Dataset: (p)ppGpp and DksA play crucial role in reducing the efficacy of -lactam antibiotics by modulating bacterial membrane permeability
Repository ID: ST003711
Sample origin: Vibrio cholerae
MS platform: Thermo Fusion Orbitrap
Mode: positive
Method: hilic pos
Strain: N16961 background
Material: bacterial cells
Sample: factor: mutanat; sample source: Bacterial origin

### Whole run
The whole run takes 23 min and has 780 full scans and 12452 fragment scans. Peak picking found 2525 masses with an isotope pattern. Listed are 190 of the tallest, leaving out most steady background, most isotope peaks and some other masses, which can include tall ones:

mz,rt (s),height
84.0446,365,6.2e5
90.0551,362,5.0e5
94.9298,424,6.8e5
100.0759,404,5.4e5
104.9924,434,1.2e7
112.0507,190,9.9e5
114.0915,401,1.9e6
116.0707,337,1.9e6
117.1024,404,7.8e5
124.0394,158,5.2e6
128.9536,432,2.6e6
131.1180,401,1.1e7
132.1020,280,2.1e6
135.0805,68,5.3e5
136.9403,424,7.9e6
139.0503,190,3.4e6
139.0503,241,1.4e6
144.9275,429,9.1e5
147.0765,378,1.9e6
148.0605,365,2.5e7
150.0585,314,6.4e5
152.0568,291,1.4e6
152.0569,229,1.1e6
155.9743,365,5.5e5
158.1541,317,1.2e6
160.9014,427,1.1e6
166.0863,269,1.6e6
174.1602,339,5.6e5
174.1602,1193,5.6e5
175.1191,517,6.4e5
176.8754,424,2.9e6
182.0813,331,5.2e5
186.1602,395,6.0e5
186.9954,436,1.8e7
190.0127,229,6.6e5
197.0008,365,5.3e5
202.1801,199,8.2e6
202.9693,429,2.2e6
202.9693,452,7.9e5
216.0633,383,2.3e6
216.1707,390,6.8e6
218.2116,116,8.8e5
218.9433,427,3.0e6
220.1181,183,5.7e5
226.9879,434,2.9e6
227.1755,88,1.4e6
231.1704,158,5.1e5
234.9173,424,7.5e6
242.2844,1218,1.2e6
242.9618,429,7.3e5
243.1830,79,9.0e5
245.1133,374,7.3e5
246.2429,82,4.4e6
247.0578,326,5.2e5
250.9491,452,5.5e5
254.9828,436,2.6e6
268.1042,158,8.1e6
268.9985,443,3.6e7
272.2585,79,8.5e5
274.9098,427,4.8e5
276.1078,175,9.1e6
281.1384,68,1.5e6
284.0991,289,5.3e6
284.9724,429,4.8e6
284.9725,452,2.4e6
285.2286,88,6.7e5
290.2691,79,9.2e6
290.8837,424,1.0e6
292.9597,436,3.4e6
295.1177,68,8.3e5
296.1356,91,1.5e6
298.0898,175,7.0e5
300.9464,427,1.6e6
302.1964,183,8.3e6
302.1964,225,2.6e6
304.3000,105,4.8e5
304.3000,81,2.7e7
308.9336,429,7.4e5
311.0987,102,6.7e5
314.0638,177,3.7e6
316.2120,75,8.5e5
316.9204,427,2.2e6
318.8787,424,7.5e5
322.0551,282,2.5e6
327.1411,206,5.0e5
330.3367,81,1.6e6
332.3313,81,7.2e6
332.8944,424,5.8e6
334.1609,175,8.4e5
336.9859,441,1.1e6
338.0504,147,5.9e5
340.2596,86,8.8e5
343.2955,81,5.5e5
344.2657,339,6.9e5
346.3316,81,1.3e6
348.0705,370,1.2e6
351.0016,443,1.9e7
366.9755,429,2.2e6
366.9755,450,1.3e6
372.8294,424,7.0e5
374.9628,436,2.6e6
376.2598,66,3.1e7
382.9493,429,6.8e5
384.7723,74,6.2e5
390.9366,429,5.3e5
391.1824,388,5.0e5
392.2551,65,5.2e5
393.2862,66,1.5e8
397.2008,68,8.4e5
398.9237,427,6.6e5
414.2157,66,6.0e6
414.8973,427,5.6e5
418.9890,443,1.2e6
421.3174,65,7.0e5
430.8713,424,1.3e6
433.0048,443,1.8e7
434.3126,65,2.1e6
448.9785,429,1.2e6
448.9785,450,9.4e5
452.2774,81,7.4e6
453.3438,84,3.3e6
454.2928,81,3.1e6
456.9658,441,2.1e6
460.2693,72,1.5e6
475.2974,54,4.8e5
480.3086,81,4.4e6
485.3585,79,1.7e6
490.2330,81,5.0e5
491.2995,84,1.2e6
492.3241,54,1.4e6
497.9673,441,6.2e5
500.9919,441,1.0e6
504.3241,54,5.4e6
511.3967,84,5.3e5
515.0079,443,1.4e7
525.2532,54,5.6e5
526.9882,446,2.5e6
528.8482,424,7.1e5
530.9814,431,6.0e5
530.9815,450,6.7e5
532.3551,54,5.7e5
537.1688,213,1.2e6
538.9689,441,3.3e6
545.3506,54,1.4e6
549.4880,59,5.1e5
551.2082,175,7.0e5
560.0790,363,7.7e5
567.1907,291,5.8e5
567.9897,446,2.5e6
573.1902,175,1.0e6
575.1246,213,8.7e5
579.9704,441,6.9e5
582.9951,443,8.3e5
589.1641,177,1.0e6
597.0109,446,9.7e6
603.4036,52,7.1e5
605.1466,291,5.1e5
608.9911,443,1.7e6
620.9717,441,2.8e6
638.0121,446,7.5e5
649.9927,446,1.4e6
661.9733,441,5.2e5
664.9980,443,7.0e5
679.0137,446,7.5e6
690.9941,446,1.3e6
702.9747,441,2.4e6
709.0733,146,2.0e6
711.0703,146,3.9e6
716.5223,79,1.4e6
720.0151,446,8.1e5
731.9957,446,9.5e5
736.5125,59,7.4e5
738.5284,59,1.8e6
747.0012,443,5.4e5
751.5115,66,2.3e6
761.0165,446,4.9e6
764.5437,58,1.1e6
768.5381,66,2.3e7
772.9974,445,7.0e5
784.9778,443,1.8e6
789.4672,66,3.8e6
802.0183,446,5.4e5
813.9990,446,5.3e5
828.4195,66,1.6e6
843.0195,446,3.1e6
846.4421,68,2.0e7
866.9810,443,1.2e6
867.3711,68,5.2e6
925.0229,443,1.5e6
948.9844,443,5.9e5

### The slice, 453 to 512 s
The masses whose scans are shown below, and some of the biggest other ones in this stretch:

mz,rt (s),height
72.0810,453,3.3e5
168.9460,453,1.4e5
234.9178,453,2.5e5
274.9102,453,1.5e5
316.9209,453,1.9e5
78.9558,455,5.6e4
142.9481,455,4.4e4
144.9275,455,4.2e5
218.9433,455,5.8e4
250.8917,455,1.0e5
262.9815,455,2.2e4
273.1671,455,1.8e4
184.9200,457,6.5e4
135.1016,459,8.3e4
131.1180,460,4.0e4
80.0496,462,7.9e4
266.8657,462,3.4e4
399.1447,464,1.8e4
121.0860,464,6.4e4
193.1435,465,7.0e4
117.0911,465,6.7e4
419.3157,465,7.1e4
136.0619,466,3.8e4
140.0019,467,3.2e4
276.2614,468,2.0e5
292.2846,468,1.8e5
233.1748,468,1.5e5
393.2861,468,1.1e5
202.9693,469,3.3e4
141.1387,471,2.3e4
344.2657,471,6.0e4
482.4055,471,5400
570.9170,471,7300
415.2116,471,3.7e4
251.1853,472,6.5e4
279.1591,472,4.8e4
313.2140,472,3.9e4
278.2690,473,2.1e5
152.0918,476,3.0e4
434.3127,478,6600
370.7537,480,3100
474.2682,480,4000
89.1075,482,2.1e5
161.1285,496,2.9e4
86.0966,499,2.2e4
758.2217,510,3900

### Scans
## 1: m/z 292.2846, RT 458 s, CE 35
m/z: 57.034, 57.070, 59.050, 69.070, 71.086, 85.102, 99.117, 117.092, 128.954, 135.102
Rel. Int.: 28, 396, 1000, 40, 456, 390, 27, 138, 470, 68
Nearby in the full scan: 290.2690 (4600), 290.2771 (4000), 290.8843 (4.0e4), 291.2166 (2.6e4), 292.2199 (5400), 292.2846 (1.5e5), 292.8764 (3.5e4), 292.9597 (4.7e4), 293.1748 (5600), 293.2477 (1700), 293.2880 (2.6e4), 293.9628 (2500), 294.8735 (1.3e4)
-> Ion C16H38NO3+, likely [M+NH4]+ of C16H34O3; structure open. Confidence 0.85.
Peak assignments: 135.102 = C6H15O3+; 117.092 = C6H13O2+; 85.102 = C6H13+; 71.086 = C5H11+; 69.070 = C5H9+; 59.050 = C3H7O+; 57.070 = C4H9+
Possible structures for C16H34O3 [M+NH4]+ (probability): 1-(1-decoxypropan-2-yloxy)propan-2-ol, CCCCCCCCCCOCC(C)OCC(C)O: 0.11; not listed: 0.89

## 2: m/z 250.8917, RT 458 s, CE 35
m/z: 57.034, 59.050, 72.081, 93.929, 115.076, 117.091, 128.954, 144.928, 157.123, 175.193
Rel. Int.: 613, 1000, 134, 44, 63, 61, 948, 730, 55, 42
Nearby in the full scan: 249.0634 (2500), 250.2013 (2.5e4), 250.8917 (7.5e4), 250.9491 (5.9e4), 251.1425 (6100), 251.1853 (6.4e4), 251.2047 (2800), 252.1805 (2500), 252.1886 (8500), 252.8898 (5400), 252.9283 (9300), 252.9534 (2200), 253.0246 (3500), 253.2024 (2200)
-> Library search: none. No confident formula. The spectrum may be mixed.

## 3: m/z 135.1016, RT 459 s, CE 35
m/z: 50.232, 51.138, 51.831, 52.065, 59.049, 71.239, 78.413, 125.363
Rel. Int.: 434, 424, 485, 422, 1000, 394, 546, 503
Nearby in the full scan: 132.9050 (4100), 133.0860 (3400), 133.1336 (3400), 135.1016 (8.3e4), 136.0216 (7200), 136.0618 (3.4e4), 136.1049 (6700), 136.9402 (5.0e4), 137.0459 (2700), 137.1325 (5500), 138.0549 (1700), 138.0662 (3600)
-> The ion is C6H15O3+. This scan alone may not settle the call. Much of the strong signal is not assigned to this ion.

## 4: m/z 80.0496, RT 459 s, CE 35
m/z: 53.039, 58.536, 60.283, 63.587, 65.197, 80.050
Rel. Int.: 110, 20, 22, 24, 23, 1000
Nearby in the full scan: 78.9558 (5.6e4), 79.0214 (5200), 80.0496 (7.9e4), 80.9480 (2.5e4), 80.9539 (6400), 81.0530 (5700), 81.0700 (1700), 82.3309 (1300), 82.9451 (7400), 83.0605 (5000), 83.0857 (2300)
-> The ion is C5H6N+. This scan alone may not settle the call. Confidence 0.97.
Peak assignments: 80.050 = precursor; 53.039 = C4H5+ (HCN lost)

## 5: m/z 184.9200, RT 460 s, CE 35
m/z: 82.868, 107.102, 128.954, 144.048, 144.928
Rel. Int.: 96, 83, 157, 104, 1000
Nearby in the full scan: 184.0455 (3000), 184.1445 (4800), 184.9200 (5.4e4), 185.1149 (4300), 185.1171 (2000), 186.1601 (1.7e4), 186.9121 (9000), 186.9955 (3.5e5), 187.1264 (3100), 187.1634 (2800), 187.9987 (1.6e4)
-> Likely inorganic or metal-containing ion. Confidence 0.65.

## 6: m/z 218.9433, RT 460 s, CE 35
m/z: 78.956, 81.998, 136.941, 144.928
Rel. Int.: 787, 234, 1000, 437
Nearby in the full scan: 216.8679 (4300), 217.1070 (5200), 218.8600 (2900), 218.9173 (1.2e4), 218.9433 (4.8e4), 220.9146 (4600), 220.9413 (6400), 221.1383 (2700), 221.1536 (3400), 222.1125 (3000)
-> Likely inorganic or metal-containing ion. Confidence 0.80.

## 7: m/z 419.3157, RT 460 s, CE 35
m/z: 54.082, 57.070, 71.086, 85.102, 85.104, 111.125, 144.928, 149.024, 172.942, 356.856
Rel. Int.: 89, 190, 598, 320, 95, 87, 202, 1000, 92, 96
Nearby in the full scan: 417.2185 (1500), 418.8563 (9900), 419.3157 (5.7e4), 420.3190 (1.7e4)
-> Ion C26H43O4+, likely [M+H]+ of C26H42O4; structure open. Confidence 0.93. Class: Benzene and substituted derivatives. This scan alone may not settle the call.
Peak assignments: 149.024 = C8H5O3+; 85.102 = C6H13+; 71.086 = C5H11+; 57.070 = C4H9+

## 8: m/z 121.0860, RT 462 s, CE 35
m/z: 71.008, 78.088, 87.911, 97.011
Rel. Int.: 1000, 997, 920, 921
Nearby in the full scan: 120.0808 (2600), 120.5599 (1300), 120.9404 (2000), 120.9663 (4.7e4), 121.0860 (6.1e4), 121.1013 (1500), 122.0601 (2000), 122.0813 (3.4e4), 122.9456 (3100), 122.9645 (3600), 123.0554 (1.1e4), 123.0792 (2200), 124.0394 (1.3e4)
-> Ion C5H13O3+, likely [M+H]+ of C5H12O3; structure open. Much of the strong signal is not assigned to this ion.

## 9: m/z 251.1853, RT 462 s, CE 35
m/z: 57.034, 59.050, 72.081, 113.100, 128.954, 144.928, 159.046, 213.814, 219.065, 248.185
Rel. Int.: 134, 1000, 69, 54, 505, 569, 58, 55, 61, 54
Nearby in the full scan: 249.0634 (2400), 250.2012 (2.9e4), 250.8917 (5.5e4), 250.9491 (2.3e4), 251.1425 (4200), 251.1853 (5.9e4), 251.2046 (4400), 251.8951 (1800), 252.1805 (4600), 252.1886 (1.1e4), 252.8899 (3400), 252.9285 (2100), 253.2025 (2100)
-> Ion C12H27O5+, likely [M+H]+ of C12H26O5; structure open. Confidence 0.92. Class: Organooxygen compounds. This scan alone may not settle the call. The spectrum may be mixed.
Peak assignments: 59.050 = C3H7O+; 57.034 = C3H5O+
Possible structures for C12H26O5 [M+H]+ (probability): Tetrapropylene glycol, CC(O)COC(C)COC(C)COC(C)CO: 0.47; CC(O)COC(C)COCC(C)OCC(C)O: 0.05; 1-[2-[2-(2-hydroxypropoxy)propoxy]propoxy]propan-2-ol, CC(O)COCC(C)OCC(C)OCC(C)O: 0.04; CC(O)COCC(C)OC(C)COCC(C)O: 0.04; 3-[3-[3-(3-hydroxypropoxy)propoxy]propoxy]propan-1-ol, OCCCOCCCOCCCOCCCO: 0.04; not listed: 0.36

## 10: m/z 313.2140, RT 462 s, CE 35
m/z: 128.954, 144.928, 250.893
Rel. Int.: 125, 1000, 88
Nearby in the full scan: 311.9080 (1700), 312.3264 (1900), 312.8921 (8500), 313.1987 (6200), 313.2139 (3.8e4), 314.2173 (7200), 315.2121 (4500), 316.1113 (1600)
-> The ion is C16H34KO3+. This ion alone may not settle the call. Much of the strong signal is not assigned to this ion.

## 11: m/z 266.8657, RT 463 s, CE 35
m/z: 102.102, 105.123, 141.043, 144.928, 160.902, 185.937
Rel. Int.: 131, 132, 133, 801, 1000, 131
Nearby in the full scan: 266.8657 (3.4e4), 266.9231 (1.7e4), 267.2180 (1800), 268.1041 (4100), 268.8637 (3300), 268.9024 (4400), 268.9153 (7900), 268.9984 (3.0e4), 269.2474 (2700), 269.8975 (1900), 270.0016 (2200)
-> Likely inorganic or metal-containing ion. Confidence 0.65.

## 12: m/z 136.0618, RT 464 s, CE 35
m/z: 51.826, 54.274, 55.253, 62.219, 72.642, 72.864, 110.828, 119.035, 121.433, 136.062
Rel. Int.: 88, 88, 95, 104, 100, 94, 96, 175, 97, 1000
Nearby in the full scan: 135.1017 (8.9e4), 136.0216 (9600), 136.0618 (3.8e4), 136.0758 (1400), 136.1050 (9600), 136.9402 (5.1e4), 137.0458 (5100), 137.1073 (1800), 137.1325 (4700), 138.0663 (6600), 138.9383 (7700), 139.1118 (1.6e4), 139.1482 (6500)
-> The ion is C5H6N5+. This scan alone may not settle the call.

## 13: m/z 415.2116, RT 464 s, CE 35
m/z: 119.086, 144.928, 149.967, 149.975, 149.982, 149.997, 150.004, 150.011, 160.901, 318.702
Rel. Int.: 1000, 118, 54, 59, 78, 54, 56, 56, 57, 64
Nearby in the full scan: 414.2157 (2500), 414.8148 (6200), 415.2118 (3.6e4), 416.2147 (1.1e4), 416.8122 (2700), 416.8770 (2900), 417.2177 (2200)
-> Tentative composition C24H31O6+. This scan alone may not settle the call. Confidence 0.73.
Peak assignments: 119.086 = C9H11+
Possible structures (probability): Schizandrin, COc1cc2c(c(OC)c1OC)-c1c(cc(OC)c(OC)c1OC)CC(C)(O)C(C)C2 as [M+H-H2O]+: 0.24; Dimethyldibenzylidene sorbitol, Cc1ccc(C2OC3COC(c4ccc(C)c(C)c4)OC3C(C(O)CO)O2)cc1C as [M+H]+: 0.03; not listed: 0.73

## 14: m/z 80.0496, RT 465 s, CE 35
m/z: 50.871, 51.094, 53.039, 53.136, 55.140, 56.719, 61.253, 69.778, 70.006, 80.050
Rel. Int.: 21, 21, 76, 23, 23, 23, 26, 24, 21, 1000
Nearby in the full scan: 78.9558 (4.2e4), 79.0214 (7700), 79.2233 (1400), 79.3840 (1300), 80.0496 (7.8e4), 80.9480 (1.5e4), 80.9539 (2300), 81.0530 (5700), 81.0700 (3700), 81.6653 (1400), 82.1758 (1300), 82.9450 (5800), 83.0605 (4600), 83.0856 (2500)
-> The ion is C5H6N+. This scan alone may not settle the call.

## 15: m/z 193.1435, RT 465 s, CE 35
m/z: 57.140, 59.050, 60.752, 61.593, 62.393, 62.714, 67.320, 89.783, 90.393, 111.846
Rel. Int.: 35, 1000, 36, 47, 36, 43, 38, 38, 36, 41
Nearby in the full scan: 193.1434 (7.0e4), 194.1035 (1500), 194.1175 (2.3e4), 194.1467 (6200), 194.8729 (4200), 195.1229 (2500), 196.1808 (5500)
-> The ion is C9H21O4+. This scan alone may not settle the call. Confidence 0.95.
Peak assignments: 59.050 = C3H7O+

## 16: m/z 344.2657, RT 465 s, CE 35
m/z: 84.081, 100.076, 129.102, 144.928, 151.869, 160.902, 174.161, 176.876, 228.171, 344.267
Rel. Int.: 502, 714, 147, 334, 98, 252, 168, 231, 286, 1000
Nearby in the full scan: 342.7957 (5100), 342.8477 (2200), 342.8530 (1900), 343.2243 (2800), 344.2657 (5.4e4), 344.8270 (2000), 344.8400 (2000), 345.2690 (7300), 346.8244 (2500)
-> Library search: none. No confident formula.

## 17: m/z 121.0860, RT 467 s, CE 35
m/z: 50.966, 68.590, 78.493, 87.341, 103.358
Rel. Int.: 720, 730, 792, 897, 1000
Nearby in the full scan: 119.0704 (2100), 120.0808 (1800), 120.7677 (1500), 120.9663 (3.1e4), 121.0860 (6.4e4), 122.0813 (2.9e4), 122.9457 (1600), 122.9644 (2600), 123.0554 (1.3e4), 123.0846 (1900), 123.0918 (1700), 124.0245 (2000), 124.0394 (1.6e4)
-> Tentative composition C5H13O3+. This ion alone may not settle the call. Much of the strong signal is not assigned to this ion.

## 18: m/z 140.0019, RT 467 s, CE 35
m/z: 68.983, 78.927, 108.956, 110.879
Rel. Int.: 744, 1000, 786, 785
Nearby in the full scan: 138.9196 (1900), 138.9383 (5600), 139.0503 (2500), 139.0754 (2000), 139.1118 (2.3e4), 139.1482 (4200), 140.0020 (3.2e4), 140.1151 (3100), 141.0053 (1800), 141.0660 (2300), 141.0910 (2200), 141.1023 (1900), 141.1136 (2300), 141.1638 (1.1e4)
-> Likely inorganic or metal-containing ion. Confidence 0.65.

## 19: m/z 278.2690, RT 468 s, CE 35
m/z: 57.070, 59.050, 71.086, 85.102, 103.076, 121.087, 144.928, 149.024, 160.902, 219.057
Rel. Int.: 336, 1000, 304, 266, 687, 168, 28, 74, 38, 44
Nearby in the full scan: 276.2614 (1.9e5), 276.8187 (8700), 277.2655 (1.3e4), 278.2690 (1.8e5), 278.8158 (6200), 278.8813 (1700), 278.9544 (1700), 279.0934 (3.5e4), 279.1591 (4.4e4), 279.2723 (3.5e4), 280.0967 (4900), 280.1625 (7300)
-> Tentatively 1-[2-(2-methoxyethoxy)ethoxy]decane, CCCCCCCCCCOCCOCCOC or a related isomer (C15H32O3, [M+NH4]+). Confidence 0.52. Class: Organooxygen compounds.
Peak assignments: 121.087 = C5H13O3+; 103.076 = C5H11O2+; 85.102 = C6H13+; 71.086 = C5H11+; 59.050 = C3H7O+; 57.070 = C4H9+

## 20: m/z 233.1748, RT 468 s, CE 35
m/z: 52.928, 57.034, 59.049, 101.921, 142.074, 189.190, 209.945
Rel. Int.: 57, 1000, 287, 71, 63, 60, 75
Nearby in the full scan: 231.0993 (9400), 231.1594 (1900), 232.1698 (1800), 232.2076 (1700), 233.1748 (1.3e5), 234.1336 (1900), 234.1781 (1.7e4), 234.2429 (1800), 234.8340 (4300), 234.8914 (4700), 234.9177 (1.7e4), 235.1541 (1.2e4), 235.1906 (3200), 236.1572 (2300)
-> Tentative composition C12H25O4+. Confidence 0.89.
Peak assignments: 59.049 = C3H7O+; 57.034 = C3H5O+

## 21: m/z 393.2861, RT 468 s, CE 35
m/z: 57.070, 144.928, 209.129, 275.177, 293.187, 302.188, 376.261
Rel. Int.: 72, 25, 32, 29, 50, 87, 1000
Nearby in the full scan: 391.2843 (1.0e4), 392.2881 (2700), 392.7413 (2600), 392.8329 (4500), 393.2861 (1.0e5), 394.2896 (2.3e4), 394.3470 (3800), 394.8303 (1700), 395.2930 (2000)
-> Tentatively CC(C)(C)C(=O)Nc1cc(NC(=O)C(C)(C)C)cc(NC(=O)C(C)(C)C)c1 or a related isomer (C21H33N3O3, [M+NH4]+). Confidence 0.51. Class: Benzene and substituted derivatives.
Peak assignments: 376.261 = C21H34N3O3+ (NH3 lost); 293.187 = C16H25N2O3+; 57.070 = C4H9+
Possible structures for C21H33N3O3 [M+NH4]+ (probability): CC(C)(C)C(=O)Nc1cc(NC(=O)C(C)(C)C)cc(NC(=O)C(C)(C)C)c1: 0.43; not listed: 0.57

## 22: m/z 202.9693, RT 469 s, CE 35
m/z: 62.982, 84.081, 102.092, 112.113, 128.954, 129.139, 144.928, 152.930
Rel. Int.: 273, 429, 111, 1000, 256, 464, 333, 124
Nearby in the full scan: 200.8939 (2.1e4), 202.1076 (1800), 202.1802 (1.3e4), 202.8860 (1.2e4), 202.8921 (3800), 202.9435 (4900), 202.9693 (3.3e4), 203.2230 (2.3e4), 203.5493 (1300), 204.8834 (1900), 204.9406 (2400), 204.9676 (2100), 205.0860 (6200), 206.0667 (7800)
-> Probably not a sample metabolite as such: salt cluster ion, C4H6O4Na2K+. This scan alone may not settle the call. Confidence 0.93. The spectrum may be mixed.

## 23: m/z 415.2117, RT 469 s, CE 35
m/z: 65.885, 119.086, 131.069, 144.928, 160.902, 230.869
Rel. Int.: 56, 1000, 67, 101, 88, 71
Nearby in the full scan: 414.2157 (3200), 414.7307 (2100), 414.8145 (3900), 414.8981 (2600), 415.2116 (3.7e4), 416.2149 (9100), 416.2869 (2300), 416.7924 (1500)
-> [M+H-H2O]+ of C24H32O7; best candidate, uncertain: Schizandrin, COc1cc2c(c(OC)c1OC)-c1c(cc(OC)c(OC)c1OC)CC(C)(O)C(C)C2. Confidence 0.52.
Peak assignments: 119.086 = C9H11+
Possible structures (probability): Schizandrin, COc1cc2c(c(OC)c1OC)-c1c(cc(OC)c(OC)c1OC)CC(C)(O)C(C)C2 as [M+H-H2O]+: 0.52; Dimethyldibenzylidene sorbitol, Cc1ccc(C2OC3COC(c4ccc(C)c(C)c4)OC3C(C(O)CO)O2)cc1C as [M+H]+: 0.05; not listed: 0.43

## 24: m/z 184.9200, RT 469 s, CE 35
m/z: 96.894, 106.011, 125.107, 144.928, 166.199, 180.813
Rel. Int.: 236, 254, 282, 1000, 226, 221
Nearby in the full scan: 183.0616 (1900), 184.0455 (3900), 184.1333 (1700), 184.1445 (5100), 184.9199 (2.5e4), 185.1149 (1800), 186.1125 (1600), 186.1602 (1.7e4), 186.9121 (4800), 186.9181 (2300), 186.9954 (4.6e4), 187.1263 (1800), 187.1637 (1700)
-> Likely inorganic or metal-containing ion. This scan alone may not settle the call. Confidence 0.78.

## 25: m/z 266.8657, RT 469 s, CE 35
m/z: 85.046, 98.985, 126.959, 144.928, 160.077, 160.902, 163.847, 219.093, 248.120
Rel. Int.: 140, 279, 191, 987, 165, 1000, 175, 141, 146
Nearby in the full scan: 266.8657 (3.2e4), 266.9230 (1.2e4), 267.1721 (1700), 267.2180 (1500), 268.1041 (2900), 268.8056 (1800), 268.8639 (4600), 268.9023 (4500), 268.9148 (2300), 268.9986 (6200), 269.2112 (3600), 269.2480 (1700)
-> Likely inorganic or metal-containing ion. This scan alone may not settle the call. Confidence 0.78.

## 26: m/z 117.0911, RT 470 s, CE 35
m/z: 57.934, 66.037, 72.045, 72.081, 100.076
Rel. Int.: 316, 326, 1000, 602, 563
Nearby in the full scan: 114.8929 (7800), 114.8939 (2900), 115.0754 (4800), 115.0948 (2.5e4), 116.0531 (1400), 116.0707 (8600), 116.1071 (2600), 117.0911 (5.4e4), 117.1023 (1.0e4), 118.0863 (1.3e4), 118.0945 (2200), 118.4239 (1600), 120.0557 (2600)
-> Ion C6H13O2+, likely [M+H]+ of C6H12O2; structure open. Much of the strong signal is not assigned to this ion.

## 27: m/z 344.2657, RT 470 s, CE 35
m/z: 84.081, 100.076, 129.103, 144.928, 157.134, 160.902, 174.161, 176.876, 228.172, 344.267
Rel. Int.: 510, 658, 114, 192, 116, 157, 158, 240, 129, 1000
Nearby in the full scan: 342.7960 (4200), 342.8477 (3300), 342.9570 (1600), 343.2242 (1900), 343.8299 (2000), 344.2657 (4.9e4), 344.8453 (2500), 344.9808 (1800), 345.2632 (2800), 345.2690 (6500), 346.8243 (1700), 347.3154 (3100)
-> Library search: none. No confident formula.

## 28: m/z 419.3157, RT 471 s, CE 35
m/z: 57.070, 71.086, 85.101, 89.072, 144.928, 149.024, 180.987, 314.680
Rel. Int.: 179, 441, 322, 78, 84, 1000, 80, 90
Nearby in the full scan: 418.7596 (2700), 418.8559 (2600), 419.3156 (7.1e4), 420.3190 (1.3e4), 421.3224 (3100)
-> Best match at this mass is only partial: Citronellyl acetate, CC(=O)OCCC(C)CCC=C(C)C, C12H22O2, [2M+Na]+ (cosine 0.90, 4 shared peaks). Tentative formulas, best first: C26H43O4+ 0.86. Assuming C26H43O4+: fragments: 149.024 C8H5O3+, 85.101 C6H13+, 71.086 C5H11+, 57.070 C4H9+.

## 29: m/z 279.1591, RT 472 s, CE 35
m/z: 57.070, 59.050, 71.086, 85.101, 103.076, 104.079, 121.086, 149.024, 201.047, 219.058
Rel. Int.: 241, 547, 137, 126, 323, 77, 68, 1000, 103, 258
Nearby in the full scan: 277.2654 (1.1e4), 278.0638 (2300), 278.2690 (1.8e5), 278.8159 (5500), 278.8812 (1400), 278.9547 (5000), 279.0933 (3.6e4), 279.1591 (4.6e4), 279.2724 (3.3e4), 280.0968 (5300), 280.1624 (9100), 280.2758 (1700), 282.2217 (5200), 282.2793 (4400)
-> Ion C16H23O4+, likely [M+H]+ of C16H22O4; structure open. Confidence 0.86. Class: Benzene and substituted derivatives. The spectrum may be mixed.
Peak assignments: 149.024 = C8H5O3+; 121.086 = C5H13O3+; 103.076 = C5H11O2+; 85.101 = C6H13+; 71.086 = C5H11+; 59.050 = C3H7O+; 57.070 = C4H9+
Possible structures for C16H22O4 [M+H]+ (probability): Octyl hydrogen phthalate, CCCCCCCCOC(=O)c1ccccc1C(=O)O: 0.16; Dibutyl phthalate, CCCCOC(=O)c1ccccc1C(=O)OCCCC: 0.08; Diisobutyl phthalate, CC(C)COC(=O)c1ccccc1C(=O)OCC(C)C: 0.05; not listed: 0.71

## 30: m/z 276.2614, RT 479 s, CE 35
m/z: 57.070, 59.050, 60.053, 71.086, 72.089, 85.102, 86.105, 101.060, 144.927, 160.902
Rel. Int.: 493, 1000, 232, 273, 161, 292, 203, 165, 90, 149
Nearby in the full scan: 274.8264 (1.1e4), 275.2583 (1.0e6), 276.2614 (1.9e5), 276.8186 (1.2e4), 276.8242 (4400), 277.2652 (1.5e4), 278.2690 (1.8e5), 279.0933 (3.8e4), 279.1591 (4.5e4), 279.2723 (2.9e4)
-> Ion C16H35O3+, likely [M+H]+ of C16H34O3; structure open. What was isolated is the M+1 isotope of that ion. Confidence 0.92.

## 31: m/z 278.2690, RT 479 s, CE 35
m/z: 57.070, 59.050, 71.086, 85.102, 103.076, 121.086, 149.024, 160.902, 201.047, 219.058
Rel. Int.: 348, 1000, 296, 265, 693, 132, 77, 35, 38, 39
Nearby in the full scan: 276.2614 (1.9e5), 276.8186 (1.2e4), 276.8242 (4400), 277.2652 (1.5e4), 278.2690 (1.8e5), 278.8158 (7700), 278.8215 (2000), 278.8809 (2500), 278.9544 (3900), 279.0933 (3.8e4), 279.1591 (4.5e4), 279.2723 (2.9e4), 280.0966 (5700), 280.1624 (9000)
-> Tentatively 1-[2-(2-methoxyethoxy)ethoxy]decane, CCCCCCCCCCOCCOCCOC or a related isomer (C15H32O3, [M+NH4]+). Confidence 0.52. Class: Organooxygen compounds.
Peak assignments: 121.086 = C5H13O3+; 103.076 = C5H11O2+; 85.102 = C6H13+; 71.086 = C5H11+; 59.050 = C3H7O+; 57.070 = C4H9+

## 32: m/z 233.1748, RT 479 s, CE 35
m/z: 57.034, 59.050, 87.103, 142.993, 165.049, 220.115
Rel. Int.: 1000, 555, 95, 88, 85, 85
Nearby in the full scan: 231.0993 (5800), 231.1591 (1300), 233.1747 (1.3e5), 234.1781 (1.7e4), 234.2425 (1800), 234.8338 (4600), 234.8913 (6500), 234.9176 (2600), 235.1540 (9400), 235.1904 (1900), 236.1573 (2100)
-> Tentative composition C12H25O4+. Confidence 0.87.
Peak assignments: 59.050 = C3H7O+; 57.034 = C3H5O+
Possible structures (probability): Tetrapropylene glycol, CC(O)COC(C)COC(C)COC(C)CO as [M+H-H2O]+: 0.11; 3-[3-(3-prop-2-enoxypropoxy)propoxy]propan-1-ol, C=CCOCCCOCCCOCCCO as [M+H]+: 0.05; not listed: 0.84

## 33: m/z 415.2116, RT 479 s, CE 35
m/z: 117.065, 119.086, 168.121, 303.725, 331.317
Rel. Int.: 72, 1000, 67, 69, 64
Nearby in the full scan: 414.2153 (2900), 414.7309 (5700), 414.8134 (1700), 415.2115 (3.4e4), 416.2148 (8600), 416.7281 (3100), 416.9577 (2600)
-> Tentative composition C24H31O6+. Confidence 0.79.
Peak assignments: 119.086 = C9H11+
Possible structures for C24H30O6 [M+H]+ (probability): Dimethyldibenzylidene sorbitol, Cc1ccc(C2OC3COC(c4ccc(C)c(C)c4)OC3C(C(O)CO)O2)cc1C: 0.29; CCc1ccc(C2OC3COC(c4ccc(CC)cc4)OC3C(C(O)CO)O2)cc1: 0.06; not listed: 0.65

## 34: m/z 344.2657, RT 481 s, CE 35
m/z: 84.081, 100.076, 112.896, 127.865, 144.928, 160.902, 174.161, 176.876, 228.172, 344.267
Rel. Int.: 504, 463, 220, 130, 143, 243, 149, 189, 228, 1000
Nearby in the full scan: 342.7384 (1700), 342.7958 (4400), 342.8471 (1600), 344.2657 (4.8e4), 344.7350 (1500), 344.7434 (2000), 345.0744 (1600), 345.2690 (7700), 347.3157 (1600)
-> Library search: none. No confident formula.

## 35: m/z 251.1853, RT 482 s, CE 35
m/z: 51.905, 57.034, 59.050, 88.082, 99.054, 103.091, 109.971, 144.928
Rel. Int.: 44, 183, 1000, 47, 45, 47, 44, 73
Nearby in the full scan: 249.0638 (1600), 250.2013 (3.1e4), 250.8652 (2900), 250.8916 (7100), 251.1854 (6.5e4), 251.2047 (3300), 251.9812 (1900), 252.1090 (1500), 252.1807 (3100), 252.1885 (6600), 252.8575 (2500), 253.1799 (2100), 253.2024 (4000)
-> [M+H]+ of C12H26O5; best candidate, uncertain: Tetrapropylene glycol, CC(O)COC(C)COC(C)COC(C)CO. Confidence 0.67.
Peak assignments: 59.050 = C3H7O+; 57.034 = C3H5O+
Possible structures for C12H26O5 [M+H]+ (probability): Tetrapropylene glycol, CC(O)COC(C)COC(C)COC(C)CO: 0.67; CC(O)COC(C)COCC(C)OCC(C)O: 0.04; not listed: 0.29

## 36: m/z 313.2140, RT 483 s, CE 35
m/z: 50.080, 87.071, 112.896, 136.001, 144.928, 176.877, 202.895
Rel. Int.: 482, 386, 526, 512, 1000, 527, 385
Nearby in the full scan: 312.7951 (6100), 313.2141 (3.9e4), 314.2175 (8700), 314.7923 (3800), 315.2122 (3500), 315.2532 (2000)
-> The ion is C16H34KO3+. This ion alone may not settle the call. Much of the strong signal is not assigned to this ion.

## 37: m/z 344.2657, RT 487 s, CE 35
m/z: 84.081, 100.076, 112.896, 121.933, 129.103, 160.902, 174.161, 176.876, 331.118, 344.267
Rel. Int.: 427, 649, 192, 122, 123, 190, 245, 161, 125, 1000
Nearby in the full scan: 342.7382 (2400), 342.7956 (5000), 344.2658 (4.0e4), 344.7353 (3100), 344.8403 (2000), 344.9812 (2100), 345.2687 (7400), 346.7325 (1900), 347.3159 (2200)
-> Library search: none. No confident formula.

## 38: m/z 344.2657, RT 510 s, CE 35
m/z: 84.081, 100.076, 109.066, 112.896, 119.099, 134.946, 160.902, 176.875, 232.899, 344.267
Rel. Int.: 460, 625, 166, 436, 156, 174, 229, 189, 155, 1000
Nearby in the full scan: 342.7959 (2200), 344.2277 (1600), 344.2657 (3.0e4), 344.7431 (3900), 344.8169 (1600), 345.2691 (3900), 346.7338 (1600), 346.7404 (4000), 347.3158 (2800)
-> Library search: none. No confident formula.

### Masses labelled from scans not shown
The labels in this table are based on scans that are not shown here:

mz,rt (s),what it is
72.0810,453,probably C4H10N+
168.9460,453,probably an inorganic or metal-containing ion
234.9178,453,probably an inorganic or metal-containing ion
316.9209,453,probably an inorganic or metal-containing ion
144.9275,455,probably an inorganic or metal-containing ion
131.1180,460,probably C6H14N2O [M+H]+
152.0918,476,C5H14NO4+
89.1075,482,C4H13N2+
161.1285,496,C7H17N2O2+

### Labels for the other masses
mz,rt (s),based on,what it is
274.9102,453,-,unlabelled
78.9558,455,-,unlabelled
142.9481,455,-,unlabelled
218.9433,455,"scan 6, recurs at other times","probably an inorganic or metal-containing ion (perhaps background, or a peak's tail)"
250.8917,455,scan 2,unlabelled
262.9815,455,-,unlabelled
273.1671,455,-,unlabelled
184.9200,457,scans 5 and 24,probably an inorganic or metal-containing ion
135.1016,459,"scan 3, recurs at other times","probably C6H15O3+ (the spectrum may be mixed) (perhaps background, or a peak's tail)"
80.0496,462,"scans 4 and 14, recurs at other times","probably C5H6N+ (perhaps background, or a peak's tail)"
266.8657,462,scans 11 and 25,probably an inorganic or metal-containing ion
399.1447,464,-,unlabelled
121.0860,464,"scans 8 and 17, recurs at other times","probably C5H12O3 [M+H]+ (the spectrum may be mixed) (perhaps background, or a peak's tail)"
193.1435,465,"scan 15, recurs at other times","probably C9H21O4+ (perhaps background, or a peak's tail)"
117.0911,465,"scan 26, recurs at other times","probably C6H12O2 [M+H]+ (the spectrum may be mixed) (perhaps background, or a peak's tail)"
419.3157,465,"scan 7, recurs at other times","probably C26H42O4 [M+H]+ (perhaps background, or a peak's tail)"
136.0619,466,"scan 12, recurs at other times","probably C5H6N5+ (perhaps background, or a peak's tail)"
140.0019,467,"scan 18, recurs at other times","probably an inorganic or metal-containing ion (perhaps background, or a peak's tail)"
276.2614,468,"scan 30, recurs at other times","perhaps an isotope peak of C16H35O3+ (perhaps background, or a peak's tail)"
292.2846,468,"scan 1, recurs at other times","probably C16H34O3 [M+NH4]+ (perhaps background, or a peak's tail)"
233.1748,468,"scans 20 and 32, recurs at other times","tentatively C12H25O4+ (perhaps background, or a peak's tail)"
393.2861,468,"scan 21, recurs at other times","tentatively CC(C)(C)C(=O)Nc1cc(NC(=O)C(C)(C)C)cc(NC(=O)C(C)(C)C)c1 or an isomer, C21H33N3O3 [M+NH4]+, usually a lab contaminant (perhaps background, or a peak's tail)"
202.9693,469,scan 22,probably a salt cluster ion
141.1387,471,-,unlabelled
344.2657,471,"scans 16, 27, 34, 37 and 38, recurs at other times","unlabelled (perhaps background, or a peak's tail)"
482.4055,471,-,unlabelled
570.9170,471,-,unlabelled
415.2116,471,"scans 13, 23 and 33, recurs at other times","tentatively Schizandrin, C24H32O7 [M+H-H2O]+ (perhaps background, or a peak's tail)"
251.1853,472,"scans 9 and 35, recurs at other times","tentatively Tetrapropylene glycol, C12H26O5 [M+H]+, usually a lab contaminant (perhaps background, or a peak's tail)"
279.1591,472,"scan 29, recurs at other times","probably C16H22O4 [M+H]+ (the spectrum may be mixed) (perhaps background, or a peak's tail)"
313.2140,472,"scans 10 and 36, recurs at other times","probably C16H34KO3+ (the spectrum may be mixed) (perhaps background, or a peak's tail)"
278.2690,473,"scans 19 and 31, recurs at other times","tentatively 1-[2-(2-methoxyethoxy)ethoxy]decane or an isomer, C15H32O3 [M+NH4]+, usually a lab contaminant (perhaps background, or a peak's tail)"
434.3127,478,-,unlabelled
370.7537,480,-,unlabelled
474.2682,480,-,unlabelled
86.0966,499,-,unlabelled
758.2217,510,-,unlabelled